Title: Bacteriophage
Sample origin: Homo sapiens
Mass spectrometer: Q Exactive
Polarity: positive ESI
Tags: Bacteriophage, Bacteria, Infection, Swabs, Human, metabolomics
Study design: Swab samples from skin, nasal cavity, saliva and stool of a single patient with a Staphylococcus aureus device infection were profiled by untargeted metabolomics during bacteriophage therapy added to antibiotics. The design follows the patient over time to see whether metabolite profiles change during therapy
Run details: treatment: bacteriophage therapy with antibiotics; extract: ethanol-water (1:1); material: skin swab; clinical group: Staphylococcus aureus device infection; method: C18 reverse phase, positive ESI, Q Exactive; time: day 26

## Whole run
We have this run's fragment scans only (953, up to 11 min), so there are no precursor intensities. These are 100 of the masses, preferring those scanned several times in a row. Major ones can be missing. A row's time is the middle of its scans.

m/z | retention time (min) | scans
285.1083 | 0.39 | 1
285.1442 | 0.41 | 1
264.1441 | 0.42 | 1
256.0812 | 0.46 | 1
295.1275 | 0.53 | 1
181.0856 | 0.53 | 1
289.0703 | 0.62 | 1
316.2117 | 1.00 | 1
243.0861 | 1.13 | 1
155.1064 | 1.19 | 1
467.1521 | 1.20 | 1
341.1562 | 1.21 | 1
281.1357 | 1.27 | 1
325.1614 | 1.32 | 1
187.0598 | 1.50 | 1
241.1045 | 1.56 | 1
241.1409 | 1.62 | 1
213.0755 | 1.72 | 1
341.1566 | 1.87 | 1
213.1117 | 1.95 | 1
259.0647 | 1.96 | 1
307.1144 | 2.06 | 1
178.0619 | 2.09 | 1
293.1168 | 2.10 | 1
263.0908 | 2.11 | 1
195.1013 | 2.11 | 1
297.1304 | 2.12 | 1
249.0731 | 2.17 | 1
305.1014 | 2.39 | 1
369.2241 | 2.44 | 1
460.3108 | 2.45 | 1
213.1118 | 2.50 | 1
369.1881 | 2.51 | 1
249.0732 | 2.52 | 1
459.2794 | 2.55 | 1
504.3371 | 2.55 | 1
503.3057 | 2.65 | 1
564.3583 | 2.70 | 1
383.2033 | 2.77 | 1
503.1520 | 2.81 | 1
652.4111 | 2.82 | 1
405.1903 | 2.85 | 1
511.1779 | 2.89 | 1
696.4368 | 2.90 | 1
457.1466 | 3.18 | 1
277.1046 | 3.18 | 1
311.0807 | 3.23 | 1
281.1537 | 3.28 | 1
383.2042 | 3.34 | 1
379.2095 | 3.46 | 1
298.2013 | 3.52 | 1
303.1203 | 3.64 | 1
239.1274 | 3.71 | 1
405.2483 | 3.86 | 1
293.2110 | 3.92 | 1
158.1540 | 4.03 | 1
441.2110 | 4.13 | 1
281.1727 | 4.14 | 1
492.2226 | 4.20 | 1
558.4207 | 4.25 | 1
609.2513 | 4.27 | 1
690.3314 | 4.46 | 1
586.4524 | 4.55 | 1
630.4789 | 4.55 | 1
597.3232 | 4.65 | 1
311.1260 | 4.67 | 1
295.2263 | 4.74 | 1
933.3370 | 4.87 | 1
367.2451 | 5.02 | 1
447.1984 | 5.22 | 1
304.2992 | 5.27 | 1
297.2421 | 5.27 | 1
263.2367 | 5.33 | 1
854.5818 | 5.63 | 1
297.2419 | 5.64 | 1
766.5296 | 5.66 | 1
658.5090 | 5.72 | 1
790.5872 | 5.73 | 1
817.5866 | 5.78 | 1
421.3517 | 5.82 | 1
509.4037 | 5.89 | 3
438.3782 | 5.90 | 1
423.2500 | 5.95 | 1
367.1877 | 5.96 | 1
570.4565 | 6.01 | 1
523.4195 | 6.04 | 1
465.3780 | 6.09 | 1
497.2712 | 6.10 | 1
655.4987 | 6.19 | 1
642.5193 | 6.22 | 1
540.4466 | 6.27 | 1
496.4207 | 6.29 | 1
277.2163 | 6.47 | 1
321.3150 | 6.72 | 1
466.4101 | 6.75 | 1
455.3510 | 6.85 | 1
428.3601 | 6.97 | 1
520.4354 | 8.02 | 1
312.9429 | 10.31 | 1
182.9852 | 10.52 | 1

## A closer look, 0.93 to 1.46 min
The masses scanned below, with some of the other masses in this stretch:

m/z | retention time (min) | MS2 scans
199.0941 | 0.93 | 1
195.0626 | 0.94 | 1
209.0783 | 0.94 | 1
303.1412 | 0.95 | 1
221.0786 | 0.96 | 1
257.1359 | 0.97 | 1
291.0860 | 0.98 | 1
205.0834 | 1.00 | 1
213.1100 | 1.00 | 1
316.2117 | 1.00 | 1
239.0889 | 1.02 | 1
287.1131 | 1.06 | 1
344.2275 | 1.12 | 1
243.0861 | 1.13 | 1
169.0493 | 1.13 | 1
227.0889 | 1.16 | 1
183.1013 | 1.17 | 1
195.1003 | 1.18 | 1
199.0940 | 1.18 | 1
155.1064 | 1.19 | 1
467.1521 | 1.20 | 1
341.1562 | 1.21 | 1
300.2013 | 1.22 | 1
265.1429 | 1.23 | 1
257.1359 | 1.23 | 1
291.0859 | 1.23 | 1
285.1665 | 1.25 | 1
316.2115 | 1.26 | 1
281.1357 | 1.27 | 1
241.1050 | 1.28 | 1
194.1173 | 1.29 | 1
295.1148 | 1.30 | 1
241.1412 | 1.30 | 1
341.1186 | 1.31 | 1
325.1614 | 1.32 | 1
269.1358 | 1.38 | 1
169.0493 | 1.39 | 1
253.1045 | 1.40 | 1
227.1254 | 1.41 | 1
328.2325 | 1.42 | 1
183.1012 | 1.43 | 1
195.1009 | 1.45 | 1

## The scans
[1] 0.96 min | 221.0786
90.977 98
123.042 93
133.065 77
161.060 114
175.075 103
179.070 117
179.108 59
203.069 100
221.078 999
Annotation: Best ion formula, uncertain: C10H14NaO4+. This scan alone may not settle the call. Confidence 0.72.
Annotated peaks: 221.078: C10H14NaO4+ precursor | 179.070: C10H11O3+ | 161.060: C10H9O2+ | 133.065: C9H9O+ | 123.042: C5H8NaO2+

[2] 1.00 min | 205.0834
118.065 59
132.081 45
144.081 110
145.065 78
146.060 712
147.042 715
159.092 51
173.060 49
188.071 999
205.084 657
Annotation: Best ion formula, uncertain: C10H14NaO3+. This scan alone may not settle the call. Some main peaks are unassigned, so the spectrum may be mixed.

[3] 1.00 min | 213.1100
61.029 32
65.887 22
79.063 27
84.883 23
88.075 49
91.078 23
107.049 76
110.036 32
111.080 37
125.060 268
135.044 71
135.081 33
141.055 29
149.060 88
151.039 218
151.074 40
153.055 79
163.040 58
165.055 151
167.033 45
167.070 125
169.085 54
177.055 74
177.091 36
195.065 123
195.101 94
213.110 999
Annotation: Best ion formula, uncertain: C9H18NaO4+. The call may need more than this one scan.

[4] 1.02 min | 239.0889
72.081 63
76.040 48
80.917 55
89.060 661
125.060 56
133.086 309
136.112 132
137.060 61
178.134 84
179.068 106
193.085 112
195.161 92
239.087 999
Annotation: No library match. Tentative formulas, best first: C10H16NaO5+ 0.12. Precursor loses C2H4O2 to 179.068. Low-mass fragments fit 133.086 C6H13O3+, 125.060 C7H9O2+, 89.060 C4H9O2+, 72.081 C4H10N+. Commonly read as 133.086 (polyethylene glycol unit), 89.060 (polyethylene glycol unit), though other structures fit.

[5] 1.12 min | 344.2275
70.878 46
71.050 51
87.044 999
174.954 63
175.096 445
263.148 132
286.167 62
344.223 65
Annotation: Tentatively heptaethylene glycol, OCCOCCOCCOCCOCCOCCOCCO (C14H30O8, [M+NH4]+). Confidence 0.65.
Annotated peaks: 263.148: C12H23O6+ | 175.096: C8H15O4+ | 87.044: C4H7O2+ | 71.050: C4H7O+
Possible structures for C14H30O8 [M+NH4]+ (probability): heptaethylene glycol, OCCOCCOCCOCCOCCOCCOCCO, p=0.65 | not listed, p=0.35

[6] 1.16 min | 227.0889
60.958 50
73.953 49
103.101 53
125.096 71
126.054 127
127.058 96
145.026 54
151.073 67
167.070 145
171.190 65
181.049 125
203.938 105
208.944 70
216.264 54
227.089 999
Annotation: Best ion formula, uncertain: C9H16NaO5+. This scan alone may not settle the call.

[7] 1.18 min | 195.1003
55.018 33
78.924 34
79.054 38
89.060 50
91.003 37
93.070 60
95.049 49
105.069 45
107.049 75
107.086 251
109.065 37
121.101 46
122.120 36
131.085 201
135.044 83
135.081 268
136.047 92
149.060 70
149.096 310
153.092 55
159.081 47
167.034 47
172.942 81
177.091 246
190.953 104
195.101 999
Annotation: Ion C11H15O3+, likely [M+H]+ of C11H14O3; structure open. Confidence 0.86.
Annotated peaks: 195.101: C11H15O3+ precursor | 177.091: C11H13O2+ | 159.081: C11H11O+ | 153.092: C9H13O2+ | 149.096: C10H13O+ | 149.060: C9H9O2+ | 135.081: C9H11O+ | 135.044: C8H7O2+ | 131.085: C10H11+ | 121.101: C9H13+ | 109.065: C7H9O+ | 107.086: C8H11+ | 107.049: C7H7O+ | 105.069: C8H9+ | 95.049: C6H7O+ | 93.070: C7H9+ | 79.054: C6H7+ | 55.018: C3H3O+
Possible structures for C11H14O3 [M+H]+ (probability): Galiellalactone, CC1C=C2C(=O)OC3CCC(C1)C23O, p=0.18 | Dehydrololiolide, (R)-, CC1(C)CC(=O)CC2(C)OC(=O)C=C12, p=0.06 | 4a,5-dimethyl-4,5,6,7-tetrahydroisochromene-1,3-dione, CC1CCC=C2C(=O)OC(=O)CC21C, p=0.04 | 8-methyl-2-oxatricyclo[6.3.0.01,5]undecane-3,9-dione, CC12CCC3CC(=O)OC31CCC2=O, p=0.03 | not listed, p=0.69

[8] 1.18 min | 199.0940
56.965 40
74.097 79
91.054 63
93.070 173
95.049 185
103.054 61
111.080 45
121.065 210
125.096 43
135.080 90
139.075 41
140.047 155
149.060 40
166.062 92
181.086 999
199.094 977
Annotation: Best ion formula, uncertain: C8H16NaO4+. Another ion of the same compound would help confirm this.

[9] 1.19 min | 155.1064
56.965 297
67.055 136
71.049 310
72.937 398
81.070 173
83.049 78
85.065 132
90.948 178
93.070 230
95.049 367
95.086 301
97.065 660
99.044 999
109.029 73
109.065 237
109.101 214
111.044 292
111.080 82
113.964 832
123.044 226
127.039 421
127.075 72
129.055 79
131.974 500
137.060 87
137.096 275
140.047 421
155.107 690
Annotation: Ion C9H15O2+, likely [M+H]+ of C9H14O2; structure open. Confidence 0.86.
Annotated peaks: 155.107: C9H15O2+ precursor | 137.096: C9H13O+ | 127.075: C7H11O2+ | 111.080: C7H11O+ | 111.044: C6H7O2+ | 109.101: C8H13+ | 109.065: C7H9O+ | 99.044: C5H7O2+ | 97.065: C6H9O+ | 95.086: C7H11+ | 95.049: C6H7O+ | 93.070: C7H9+ | 85.065: C5H9O+ | 83.049: C5H7O+ | 81.070: C6H9+ | 71.049: C4H7O+ | 67.055: C5H7+

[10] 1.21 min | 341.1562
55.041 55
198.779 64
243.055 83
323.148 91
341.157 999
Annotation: Best ion formula, uncertain: C15H26NaO7+. This scan alone may not settle the call.

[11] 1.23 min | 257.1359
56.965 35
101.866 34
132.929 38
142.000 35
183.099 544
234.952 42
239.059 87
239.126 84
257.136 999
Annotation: Best ion formula, uncertain: C11H22NaO5+. This scan alone may not settle the call. Confidence 0.87.
Annotated peaks: 257.136: C11H22NaO5+ precursor | 239.126: C11H20NaO4+ | 183.099: C8H16NaO3+
Possible structures for C11H22O5 [M+Na]+ (probability): Methyl 3,7,9-trihydroxydecanoate, COC(=O)CC(O)CCCC(O)CC(C)O, p=0.06 | not listed, p=0.94

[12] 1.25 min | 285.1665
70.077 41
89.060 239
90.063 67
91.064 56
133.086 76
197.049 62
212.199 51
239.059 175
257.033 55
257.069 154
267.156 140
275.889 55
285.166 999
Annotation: Best ion formula, uncertain: C13H26NaO5+.

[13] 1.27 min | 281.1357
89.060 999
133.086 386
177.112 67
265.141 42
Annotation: Best ion formula, uncertain: C13H22NaO5+. Another ion of the same compound would help confirm this. Confidence 0.88.
Annotated peaks: 177.112: C8H17O4+ | 133.086: C6H13O3+ | 89.060: C4H9O2+

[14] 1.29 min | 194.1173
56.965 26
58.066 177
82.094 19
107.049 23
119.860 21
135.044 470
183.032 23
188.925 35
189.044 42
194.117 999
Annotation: Ion C11H16NO2+, likely [M]+ of C11H16NO2; structure open. Confidence 0.87.
Annotated peaks: 194.117: C11H16NO2+ precursor | 135.044: C8H7O2+ | 107.049: C7H7O+ | 58.066: C3H8N+
Possible structures for C11H16NO2 [M]+ (probability): (4-carboxyphenyl)methyl-trimethylazanium, C[N+](C)(C)Cc1ccc(C(=O)O)cc1, p=0.51 | (3-carboxyphenyl)methyl-trimethylazanium, C[N+](C)(C)Cc1cccc(C(=O)O)c1, p=0.06 | not listed, p=0.43

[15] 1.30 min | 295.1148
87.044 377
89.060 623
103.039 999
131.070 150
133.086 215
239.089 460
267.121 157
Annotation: Best ion formula, uncertain: C13H20NaO6+. Another ion of the same compound would help confirm this. Confidence 0.65.
Annotated peaks: 267.121: C12H20NaO5+ | 239.089: C10H16NaO5+ | 133.086: C6H13O3+ | 131.070: C6H11O3+ | 103.039: C4H7O3+ | 89.060: C4H9O2+ | 87.044: C4H7O2+

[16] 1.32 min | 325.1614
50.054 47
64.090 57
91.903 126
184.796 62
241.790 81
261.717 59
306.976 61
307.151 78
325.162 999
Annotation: Ion formula C15H26NaO6+; adduct and structure open. This scan alone may not settle the call.

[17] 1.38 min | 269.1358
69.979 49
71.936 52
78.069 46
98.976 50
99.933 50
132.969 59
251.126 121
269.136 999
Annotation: Best ion formula, uncertain: C12H22NaO5+. This scan alone may not settle the call.

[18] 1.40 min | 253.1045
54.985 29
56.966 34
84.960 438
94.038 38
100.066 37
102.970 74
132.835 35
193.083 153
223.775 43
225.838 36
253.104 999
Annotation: Best ion formula, uncertain: C11H18NaO5+. This scan alone may not settle the call.

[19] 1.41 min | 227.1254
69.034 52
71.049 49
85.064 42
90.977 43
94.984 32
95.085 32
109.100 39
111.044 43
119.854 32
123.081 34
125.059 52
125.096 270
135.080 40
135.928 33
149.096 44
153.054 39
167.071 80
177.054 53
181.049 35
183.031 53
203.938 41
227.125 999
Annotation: Best ion formula, uncertain: C10H20NaO4+. The call may need more than this one scan. Confidence 0.62.
Annotated peaks: 227.125: C10H20NaO4+ precursor | 149.096: C10H13O+ | 135.080: C9H11O+ | 125.096: C8H13O+ | 125.059: C7H9O2+ | 123.081: C8H11O+ | 111.044: C6H7O2+ | 109.100: C8H13+ | 95.085: C7H11+ | 85.064: C5H9O+ | 71.049: C4H7O+ | 69.034: C4H5O+

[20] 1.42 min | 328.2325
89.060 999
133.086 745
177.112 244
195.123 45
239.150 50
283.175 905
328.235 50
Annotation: Tentatively CCOCCOCCOCCOCCOCCOCCO (C14H30O7, [M+NH4]+). Confidence 0.63.
Annotated peaks: 328.235: C14H34NO7+ precursor | 283.175: C12H27O7+ | 195.123: C8H19O5+ | 177.112: C8H17O4+ | 133.086: C6H13O3+ | 89.060: C4H9O2+
Possible structures for C14H30O7 [M+NH4]+ (probability): CCOCCOCCOCCOCCOCCOCCO, p=0.63 | not listed, p=0.37

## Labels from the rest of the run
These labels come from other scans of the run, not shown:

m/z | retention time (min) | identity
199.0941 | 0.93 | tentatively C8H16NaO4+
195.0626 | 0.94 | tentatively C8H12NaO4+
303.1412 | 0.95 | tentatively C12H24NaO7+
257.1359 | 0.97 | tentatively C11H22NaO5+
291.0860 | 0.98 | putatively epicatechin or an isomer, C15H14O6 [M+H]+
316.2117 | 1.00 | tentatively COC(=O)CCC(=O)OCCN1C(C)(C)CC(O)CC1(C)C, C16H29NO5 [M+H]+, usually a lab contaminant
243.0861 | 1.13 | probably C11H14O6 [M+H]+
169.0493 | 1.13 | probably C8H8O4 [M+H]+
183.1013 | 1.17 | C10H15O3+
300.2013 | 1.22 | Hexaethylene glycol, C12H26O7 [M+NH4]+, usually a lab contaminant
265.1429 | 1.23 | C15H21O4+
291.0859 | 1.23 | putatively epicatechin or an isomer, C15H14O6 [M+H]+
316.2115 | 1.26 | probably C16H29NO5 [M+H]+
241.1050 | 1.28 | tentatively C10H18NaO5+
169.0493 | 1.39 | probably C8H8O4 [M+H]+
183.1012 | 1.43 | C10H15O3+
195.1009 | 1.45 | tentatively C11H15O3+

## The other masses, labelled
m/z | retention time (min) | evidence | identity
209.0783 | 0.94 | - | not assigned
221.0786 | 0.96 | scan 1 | tentatively C10H14NaO4+
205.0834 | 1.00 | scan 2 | tentatively C10H14NaO3+ (the spectrum may be mixed)
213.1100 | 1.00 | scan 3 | tentatively C9H18NaO4+
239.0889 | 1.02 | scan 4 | not assigned
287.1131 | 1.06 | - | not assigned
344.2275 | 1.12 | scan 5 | tentatively heptaethylene glycol, C14H30O8 [M+NH4]+, usually a lab contaminant
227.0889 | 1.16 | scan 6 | tentatively C9H16NaO5+
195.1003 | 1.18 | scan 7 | probably C11H14O3 [M+H]+
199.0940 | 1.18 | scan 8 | tentatively C8H16NaO4+
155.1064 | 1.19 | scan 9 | probably C9H14O2 [M+H]+
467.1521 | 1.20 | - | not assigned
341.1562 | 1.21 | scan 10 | tentatively C15H26NaO7+
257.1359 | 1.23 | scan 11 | tentatively C11H22NaO5+
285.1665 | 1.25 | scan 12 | tentatively C13H26NaO5+
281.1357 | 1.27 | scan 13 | tentatively C13H22NaO5+
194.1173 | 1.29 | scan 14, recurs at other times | probably C11H16NO2 [M]+ (perhaps background, or a peak's tail)
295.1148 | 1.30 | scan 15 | tentatively C13H20NaO6+
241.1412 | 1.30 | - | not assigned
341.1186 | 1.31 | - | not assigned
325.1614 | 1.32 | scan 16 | probably C15H26NaO6+
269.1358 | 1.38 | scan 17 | tentatively C12H22NaO5+
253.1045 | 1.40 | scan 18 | tentatively C11H18NaO5+
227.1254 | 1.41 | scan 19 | tentatively C10H20NaO4+
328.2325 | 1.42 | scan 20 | tentatively CCOCCOCCOCCOCCOCCOCCO, C14H30O7 [M+NH4]+, usually a lab contaminant